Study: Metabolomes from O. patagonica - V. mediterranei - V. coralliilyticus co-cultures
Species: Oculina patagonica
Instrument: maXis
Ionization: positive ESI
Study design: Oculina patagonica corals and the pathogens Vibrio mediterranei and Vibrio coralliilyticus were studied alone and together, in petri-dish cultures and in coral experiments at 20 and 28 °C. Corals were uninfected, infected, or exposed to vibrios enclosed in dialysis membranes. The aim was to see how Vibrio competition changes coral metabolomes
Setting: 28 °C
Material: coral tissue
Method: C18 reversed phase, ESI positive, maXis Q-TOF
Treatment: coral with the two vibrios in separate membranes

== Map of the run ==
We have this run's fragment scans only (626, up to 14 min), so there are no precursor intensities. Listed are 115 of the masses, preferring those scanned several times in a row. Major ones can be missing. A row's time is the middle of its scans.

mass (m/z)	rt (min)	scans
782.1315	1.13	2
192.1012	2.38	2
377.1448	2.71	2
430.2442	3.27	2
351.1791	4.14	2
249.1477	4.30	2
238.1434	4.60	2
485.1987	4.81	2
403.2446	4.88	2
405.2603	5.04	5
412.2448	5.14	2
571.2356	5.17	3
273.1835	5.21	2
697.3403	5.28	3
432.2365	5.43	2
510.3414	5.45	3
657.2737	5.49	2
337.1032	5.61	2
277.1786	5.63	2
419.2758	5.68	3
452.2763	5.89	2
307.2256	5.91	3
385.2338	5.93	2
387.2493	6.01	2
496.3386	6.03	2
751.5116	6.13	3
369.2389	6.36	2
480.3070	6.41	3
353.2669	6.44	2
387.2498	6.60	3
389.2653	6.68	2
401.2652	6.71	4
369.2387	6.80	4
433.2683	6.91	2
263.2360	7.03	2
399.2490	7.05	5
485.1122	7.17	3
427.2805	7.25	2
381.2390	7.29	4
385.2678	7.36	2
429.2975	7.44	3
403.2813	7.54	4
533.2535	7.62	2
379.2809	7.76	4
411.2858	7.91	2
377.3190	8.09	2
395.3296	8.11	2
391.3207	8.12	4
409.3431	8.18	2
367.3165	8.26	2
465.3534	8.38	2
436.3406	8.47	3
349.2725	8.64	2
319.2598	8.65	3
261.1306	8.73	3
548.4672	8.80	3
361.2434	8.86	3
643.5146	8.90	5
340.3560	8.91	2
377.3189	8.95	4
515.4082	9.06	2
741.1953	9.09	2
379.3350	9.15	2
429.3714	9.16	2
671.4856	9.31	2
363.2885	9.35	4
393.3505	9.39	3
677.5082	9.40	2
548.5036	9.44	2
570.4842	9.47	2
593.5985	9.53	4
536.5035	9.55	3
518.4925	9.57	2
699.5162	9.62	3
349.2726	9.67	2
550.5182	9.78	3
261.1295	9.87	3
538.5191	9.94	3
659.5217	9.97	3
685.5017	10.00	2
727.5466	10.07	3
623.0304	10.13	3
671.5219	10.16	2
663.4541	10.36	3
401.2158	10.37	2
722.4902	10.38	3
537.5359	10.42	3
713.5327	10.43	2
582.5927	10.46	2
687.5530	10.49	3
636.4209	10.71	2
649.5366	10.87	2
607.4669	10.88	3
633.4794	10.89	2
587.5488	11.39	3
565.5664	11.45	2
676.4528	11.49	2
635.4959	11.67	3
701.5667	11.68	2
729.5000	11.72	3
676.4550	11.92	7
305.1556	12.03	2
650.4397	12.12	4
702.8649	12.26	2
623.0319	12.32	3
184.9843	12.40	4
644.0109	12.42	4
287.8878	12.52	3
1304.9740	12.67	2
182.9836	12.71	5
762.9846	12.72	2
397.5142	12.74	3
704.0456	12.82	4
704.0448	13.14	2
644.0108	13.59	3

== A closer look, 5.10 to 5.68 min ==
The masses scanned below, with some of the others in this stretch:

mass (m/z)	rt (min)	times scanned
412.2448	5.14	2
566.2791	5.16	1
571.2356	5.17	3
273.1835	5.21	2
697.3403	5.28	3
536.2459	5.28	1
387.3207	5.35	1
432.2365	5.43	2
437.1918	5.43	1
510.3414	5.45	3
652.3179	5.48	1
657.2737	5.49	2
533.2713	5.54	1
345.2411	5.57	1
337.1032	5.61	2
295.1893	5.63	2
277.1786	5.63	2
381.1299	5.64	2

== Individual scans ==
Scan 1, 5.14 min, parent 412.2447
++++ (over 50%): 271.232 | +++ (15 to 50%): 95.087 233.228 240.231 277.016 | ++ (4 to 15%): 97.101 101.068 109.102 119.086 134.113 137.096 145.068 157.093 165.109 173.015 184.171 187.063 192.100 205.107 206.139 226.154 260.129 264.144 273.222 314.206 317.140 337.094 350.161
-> Best ion formula, uncertain: C18H39NO7P+.

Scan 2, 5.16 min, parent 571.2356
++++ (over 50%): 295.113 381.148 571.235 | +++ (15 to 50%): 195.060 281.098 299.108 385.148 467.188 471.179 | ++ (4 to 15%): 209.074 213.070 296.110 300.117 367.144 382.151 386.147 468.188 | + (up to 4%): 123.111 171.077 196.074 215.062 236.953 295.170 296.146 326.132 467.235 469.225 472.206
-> Likely formula C25H40O13 ([M+Na]+, ion C25H40NaO13+). Likely class: Carboxylic acids and derivatives.
Assigned peaks: 571.235 precursor | 295.170 C20H23O2+ | 295.113 C22H15O+ | 213.070 C17H9+ | 171.077 C10H12NaO+
Structure candidates for C25H40O13 [M+Na]+, most likely first: 18% COC(=O)CC(C)OC(=O)CC(C)OC(=O)CC(C)OC(=O)CC(C)OC(=O)CC(C)OC(=O)CC(C)O (in silico) | 4% CCC(O)C(=O)OC(CC)C(=O)OC(CC)C(=O)OC(CC)C(=O)OC(CC)C(=O)OC(CC)C(=O)OC | 78% not listed

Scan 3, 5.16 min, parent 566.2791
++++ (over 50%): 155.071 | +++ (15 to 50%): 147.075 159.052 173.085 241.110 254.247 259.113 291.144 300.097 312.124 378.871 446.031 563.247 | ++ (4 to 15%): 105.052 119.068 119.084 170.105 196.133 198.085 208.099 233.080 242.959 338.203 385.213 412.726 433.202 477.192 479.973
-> Appears at about the same time as scan 2, and together they fit one molecule, C25H40O13, as [M+Na]+ there and [M+NH4]+ here. The ion is then C25H44NO13+.
Assigned peaks: 291.144 C13H23O7+ | 259.113 C19H15O+ | 254.247 C16H32NO+ | 233.080 C13H13O4+ | 196.133 C11H18NO2+ | 155.071 C8H11O3+

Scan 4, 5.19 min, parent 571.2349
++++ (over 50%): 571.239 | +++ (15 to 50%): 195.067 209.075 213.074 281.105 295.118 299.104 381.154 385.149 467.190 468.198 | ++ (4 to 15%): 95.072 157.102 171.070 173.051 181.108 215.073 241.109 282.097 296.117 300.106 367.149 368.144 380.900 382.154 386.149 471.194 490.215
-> Likely formula C25H40O13 ([M+Na]+, ion C25H40NaO13+). Likely class: Carboxylic acids and derivatives.
Assigned peaks: 571.239 precursor | 295.118 C15H19O6+ | 241.109 C12H17O5+ | 195.067 C10H11O4+ | 181.108 C7H17O5+ | 157.102 C12H13+
Structure candidates for C25H40O13 [M+Na]+, most likely first: 18% COC(=O)CC(C)OC(=O)CC(C)OC(=O)CC(C)OC(=O)CC(C)OC(=O)CC(C)OC(=O)CC(C)O (in silico) | 4% CCC(O)C(=O)OC(CC)C(=O)OC(CC)C(=O)OC(CC)C(=O)OC(CC)C(=O)OC(CC)C(=O)OC | 78% not listed

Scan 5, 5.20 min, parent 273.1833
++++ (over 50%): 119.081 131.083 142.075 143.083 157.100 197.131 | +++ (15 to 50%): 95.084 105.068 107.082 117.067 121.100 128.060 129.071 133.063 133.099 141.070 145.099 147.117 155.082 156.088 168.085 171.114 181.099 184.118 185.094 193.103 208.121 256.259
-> Best ion formula, uncertain: C18H25O2+. This scan alone may not settle the call. Some main peaks are unassigned, so the spectrum may be mixed.

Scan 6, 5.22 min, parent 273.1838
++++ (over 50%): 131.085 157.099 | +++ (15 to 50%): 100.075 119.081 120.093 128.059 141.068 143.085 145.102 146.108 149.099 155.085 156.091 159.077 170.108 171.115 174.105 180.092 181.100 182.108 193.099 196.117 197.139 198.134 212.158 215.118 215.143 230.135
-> Best ion formula, uncertain: C18H25O2+. Some main peaks are unassigned, so the spectrum may be mixed.

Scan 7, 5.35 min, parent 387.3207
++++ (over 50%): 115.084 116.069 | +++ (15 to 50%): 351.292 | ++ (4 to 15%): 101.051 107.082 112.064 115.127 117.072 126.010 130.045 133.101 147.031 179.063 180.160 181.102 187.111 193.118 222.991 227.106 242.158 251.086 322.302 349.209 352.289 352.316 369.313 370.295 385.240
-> Best ion formula, uncertain: C21H43N2O4+.

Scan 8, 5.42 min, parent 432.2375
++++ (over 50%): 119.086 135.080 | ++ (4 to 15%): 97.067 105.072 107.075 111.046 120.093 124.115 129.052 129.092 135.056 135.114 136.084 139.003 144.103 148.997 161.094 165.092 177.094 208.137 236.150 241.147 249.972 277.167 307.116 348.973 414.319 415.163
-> The ion is C24H34NO6+. This scan alone may not settle the call.
Assigned peaks: 307.116 C16H19O6+ | 236.150 C10H22NO5+ | 165.092 C10H13O2+ | 144.103 C7H14NO2+ | 135.080 C9H11O+ | 129.092 C7H13O2+ | 119.086 C9H11+

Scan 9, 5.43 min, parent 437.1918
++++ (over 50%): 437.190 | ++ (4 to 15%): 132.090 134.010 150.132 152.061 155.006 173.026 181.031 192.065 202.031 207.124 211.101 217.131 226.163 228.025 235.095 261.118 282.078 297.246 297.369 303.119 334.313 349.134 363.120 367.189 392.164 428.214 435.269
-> Best ion formula, uncertain: C24H30NaO6+. This ion alone may not settle the call.

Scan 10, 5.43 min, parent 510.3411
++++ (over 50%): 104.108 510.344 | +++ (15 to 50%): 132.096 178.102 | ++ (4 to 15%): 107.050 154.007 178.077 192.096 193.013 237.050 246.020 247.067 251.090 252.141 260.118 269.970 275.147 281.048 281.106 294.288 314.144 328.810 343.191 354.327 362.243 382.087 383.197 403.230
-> Likely LDGCC 18:4, CCC=CCC=CCC=CCC=CCCCCC(=O)OCC(O)COC(OCC[N+](C)(C)C)C(=O)[O-] or a close isomer (C28H47NO7, [M+H]+). Likely class: Fatty Acyls.
Assigned peaks: 510.344 precursor | 251.090 C13H15O5+ | 193.013 C9H5O5+ | 107.050 C7H7O+ | 104.108 C5H14NO+
Structure candidates, most likely first: 14% LDGCC 18:4, CCC=CCC=CCC=CCC=CCCCCC(=O)OCC(O)COC(OCC[N+](C)(C)C)C(=O)[O-] as [M+H]+ | 3% LDGCC 18:4, CCC=CCC=CCC=CCC=CCCCCC(=O)OCC(O)COC(OCC[N+](C)(C)C)C(=O)O as [M]+ | 83% not listed

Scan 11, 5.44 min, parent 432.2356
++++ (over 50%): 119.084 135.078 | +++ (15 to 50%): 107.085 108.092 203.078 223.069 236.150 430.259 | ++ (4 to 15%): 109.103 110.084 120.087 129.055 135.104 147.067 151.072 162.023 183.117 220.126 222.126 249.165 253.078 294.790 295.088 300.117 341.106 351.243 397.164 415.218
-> The ion is C24H34NO6+. This scan alone may not settle the call. Some main peaks are unassigned, so the spectrum may be mixed.

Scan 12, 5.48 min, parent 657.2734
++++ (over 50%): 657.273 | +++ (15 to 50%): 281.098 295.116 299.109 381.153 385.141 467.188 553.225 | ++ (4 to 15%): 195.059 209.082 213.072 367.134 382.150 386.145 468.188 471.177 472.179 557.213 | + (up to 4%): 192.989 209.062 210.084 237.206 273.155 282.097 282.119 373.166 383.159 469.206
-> Likely formula C29H46O15 ([M+Na]+, ion C29H46NaO15+). Likely class: Carboxylic acids and derivatives.
Assigned peaks: 657.273 precursor | 367.134 C16H24NaO8+ | 213.072 C8H14NaO5+ | 209.082 C11H13O4+ | 209.062 C14H9O2+
Structure candidates for C29H46O15 [M+Na]+, most likely first: 18% COC(=O)CC(C)OC(=O)CC(C)OC(=O)CC(C)OC(=O)CC(C)OC(=O)CC(C)OC(=O)CC(C)OC(=O)CC(C)O (in silico) | 82% not listed

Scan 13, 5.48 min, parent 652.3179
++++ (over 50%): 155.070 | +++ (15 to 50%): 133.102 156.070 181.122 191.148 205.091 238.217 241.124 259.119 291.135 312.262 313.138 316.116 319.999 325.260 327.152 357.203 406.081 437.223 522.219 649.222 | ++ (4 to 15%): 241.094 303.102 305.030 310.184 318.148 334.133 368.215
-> Appears at about the same time as scan 12, and together they fit one molecule, C29H46O15, as [M+Na]+ there and [M+NH4]+ here. That would make the ion C29H50NO15+.
Assigned peaks: 522.219 C22H36NO13+ | 406.081 C11H20NO15+ | 334.133 C10H24NO11+ | 318.148 C21H20NO2+ | 310.184 C13H28NO7+ | 305.030 C14H9O8+ | 303.102 C20H15O3+ | 259.119 C12H19O6+ | 241.124 C16H17O2+ | 238.217 C15H28NO+ | 181.122 C11H17O2+ | 155.070 C8H11O3+ | 133.102 C10H13+

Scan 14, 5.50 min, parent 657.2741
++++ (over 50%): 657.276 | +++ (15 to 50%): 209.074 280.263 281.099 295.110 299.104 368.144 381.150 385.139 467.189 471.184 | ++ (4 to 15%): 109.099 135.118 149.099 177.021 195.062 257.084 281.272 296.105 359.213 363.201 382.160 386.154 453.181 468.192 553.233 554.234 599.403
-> Likely formula C29H46O15 ([M+Na]+, ion C29H46NaO15+). Likely class: Carboxylic acids and derivatives. This scan alone may not settle the call.
Assigned peaks: 657.276 precursor | 553.233 C27H37O12+ | 453.181 C15H33O15+ | 381.150 C17H26NaO8+ | 281.099 C12H18NaO6+ | 195.062 C8H12NaO4+
Structure candidates for C29H46O15 [M+Na]+, most likely first: 17% COC(=O)CC(C)OC(=O)CC(C)OC(=O)CC(C)OC(=O)CC(C)OC(=O)CC(C)OC(=O)CC(C)OC(=O)CC(C)O (in silico) | 83% not listed

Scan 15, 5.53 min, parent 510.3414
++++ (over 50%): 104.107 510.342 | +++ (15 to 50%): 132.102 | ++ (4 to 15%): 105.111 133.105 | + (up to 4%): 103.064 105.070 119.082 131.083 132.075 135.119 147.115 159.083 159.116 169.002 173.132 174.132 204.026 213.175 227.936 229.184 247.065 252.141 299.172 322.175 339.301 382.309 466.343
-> The ion is C28H48NO7+. Likely class: Fatty Acyls.
Assigned peaks: 510.342 precursor | 132.102 C6H14NO2+ | 104.107 C5H14NO+

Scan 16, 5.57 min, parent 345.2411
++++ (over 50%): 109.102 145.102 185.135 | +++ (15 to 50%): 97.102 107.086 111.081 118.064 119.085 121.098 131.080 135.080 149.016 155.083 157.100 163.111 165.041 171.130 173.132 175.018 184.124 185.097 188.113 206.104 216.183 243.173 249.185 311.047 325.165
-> Best ion formula, uncertain: C22H33O3+.

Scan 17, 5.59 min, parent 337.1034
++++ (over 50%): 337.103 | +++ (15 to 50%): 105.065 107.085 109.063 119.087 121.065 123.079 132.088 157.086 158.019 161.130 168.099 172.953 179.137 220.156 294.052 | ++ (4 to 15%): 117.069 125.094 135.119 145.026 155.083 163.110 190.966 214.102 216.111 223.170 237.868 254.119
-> The ion is C18H18NaO5+. This ion alone may not settle the call.

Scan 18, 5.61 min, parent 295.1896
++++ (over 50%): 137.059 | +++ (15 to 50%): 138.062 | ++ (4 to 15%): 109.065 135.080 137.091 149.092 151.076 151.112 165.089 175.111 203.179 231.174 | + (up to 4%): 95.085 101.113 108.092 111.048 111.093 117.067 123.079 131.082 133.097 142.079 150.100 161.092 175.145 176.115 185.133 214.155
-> Likely formula C17H26O4 ([M+H]+, ion C17H27O4+).
Assigned peaks: 231.174 C16H23O+ | 203.179 C15H23+ | 175.111 C12H15O+ | 151.112 C10H15O+ | 151.076 C9H11O2+ | 137.059 C8H9O2+ | 135.080 C9H11O+ | 109.065 C7H9O+

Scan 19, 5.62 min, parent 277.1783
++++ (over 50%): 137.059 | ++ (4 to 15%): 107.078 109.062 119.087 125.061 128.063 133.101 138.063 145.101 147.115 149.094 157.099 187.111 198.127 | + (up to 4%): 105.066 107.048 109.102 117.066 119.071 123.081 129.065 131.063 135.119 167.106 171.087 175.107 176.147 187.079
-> Likely formula C17H24O3 ([M+H]+, ion C17H25O3+).
Assigned peaks: 187.111 C13H15O+ | 145.101 C11H13+ | 137.059 C8H9O2+ | 133.101 C10H13+ | 125.061 C7H9O2+

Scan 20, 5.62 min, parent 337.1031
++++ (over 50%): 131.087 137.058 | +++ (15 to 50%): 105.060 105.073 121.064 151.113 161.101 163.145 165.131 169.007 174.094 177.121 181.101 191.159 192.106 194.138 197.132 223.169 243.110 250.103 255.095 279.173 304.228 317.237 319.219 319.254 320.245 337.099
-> Best ion formula, uncertain: C18H18NaO5+. This ion alone may not settle the call.

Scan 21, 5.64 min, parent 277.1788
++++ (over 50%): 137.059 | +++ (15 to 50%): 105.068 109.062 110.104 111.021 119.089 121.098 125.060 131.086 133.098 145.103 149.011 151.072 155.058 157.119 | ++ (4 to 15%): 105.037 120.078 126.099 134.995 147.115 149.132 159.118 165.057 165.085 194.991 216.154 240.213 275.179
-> Best ion formula, uncertain: C17H25O3+. Some main peaks are unassigned, so the spectrum may be mixed.

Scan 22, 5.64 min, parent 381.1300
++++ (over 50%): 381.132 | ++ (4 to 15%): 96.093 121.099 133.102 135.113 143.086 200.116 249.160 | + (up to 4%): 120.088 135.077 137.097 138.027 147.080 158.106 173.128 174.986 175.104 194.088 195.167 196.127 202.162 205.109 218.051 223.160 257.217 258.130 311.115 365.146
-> Small ions: 143.086 C11H11+, 137.097 C9H13O+, 133.102 C10H13+. No formula scored well. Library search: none.

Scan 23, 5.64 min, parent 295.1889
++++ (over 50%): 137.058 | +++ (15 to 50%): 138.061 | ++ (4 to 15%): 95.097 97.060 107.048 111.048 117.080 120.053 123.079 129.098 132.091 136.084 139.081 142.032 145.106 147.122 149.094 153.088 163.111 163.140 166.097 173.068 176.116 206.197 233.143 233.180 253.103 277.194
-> Best ion formula, uncertain: C17H27O4+. This ion alone may not settle the call. Some main peaks are unassigned, so the spectrum may be mixed.

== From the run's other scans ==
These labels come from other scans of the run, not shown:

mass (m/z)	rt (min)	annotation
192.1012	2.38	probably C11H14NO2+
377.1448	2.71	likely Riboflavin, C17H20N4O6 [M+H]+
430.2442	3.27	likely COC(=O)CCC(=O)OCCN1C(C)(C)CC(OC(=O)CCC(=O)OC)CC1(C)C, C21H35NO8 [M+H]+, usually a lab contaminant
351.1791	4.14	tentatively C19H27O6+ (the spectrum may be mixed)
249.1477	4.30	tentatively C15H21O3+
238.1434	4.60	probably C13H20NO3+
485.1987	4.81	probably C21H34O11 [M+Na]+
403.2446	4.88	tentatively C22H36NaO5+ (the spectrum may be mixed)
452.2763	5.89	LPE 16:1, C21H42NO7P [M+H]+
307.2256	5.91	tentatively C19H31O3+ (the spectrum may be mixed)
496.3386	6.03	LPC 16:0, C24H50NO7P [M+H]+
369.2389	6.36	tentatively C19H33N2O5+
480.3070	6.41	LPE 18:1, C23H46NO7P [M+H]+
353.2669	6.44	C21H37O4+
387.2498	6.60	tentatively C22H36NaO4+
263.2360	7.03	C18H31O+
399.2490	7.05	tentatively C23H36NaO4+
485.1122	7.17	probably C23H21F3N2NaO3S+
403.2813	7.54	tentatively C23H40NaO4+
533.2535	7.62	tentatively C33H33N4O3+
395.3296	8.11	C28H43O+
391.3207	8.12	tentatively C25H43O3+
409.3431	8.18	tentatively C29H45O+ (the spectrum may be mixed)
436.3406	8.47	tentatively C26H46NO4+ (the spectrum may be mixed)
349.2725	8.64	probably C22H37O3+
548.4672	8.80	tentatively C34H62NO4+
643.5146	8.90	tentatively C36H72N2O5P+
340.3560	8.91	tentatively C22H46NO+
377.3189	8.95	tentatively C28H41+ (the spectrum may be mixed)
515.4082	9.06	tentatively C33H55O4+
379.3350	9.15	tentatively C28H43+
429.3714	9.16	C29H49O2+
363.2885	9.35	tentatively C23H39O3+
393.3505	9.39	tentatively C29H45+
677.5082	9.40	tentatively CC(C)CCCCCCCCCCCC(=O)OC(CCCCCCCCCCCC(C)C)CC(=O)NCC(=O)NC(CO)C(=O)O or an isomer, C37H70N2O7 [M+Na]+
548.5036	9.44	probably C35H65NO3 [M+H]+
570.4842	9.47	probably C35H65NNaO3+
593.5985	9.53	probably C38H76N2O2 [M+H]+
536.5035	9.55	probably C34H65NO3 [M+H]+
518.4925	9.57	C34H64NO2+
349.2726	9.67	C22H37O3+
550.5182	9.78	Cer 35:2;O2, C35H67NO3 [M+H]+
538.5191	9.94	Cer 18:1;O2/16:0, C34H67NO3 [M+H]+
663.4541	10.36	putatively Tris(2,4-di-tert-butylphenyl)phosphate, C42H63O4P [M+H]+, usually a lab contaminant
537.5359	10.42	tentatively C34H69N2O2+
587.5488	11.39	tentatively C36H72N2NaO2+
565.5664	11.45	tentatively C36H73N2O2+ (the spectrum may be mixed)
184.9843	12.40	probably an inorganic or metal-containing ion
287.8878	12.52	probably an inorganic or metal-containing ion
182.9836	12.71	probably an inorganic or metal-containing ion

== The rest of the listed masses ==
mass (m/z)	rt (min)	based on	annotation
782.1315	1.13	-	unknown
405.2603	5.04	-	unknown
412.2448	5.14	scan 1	tentatively C18H39NO7P+
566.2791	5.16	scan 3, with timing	probably [M+NH4]+ of the molecule that gives 571.2356 (C25H40O13)
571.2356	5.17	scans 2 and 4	probably C25H40O13 [M+Na]+
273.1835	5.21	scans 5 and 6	tentatively C18H25O2+ (the spectrum may be mixed)
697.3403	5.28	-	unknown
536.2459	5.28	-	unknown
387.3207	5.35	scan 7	tentatively C21H43N2O4+
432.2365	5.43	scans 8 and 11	probably C24H34NO6+
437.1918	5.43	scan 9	tentatively C24H30NaO6+
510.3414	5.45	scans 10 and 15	likely LDGCC 18:4 or an isomer, C28H47NO7 [M+H]+
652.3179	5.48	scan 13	probably C29H46O15 [M+NH4]+
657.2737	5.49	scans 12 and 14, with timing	probably [M+Na]+ of the molecule that gives 652.3179 (C29H46O15)
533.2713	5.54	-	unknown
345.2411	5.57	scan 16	tentatively C22H33O3+
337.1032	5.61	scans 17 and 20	probably C18H18NaO5+
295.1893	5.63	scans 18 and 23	probably C17H26O4 [M+H]+
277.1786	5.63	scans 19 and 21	probably C17H24O3 [M+H]+
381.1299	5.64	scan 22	unknown
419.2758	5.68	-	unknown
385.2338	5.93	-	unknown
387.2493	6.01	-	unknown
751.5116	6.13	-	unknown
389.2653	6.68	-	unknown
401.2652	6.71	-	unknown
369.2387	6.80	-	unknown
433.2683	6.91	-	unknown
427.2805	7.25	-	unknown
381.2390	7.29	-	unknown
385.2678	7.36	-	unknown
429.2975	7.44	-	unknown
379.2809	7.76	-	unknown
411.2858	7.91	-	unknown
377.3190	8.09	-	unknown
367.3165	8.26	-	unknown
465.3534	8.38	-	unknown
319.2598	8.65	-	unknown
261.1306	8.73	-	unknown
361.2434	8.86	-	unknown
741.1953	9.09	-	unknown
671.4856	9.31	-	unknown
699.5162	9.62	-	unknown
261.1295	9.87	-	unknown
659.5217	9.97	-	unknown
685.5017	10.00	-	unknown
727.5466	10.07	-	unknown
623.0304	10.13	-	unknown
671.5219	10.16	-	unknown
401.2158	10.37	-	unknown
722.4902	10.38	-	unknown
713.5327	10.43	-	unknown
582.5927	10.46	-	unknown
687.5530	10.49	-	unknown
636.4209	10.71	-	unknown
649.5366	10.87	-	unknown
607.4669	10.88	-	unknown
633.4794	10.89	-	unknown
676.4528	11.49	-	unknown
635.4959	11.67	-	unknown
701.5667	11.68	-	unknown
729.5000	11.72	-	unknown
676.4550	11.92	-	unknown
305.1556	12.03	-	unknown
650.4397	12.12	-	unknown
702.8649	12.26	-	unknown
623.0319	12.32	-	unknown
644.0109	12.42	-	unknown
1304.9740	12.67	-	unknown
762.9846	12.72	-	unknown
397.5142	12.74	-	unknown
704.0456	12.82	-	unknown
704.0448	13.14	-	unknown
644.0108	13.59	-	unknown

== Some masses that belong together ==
- At 5.17 min, 2 masses probably come from one molecule, C25H40O13: 571.2356 [M+Na]+ and 566.2791 [M+NH4]+.
- At 5.48 min, 2 masses probably come from one molecule, C29H46O15: 652.3179 [M+NH4]+ and 657.2737 [M+Na]+.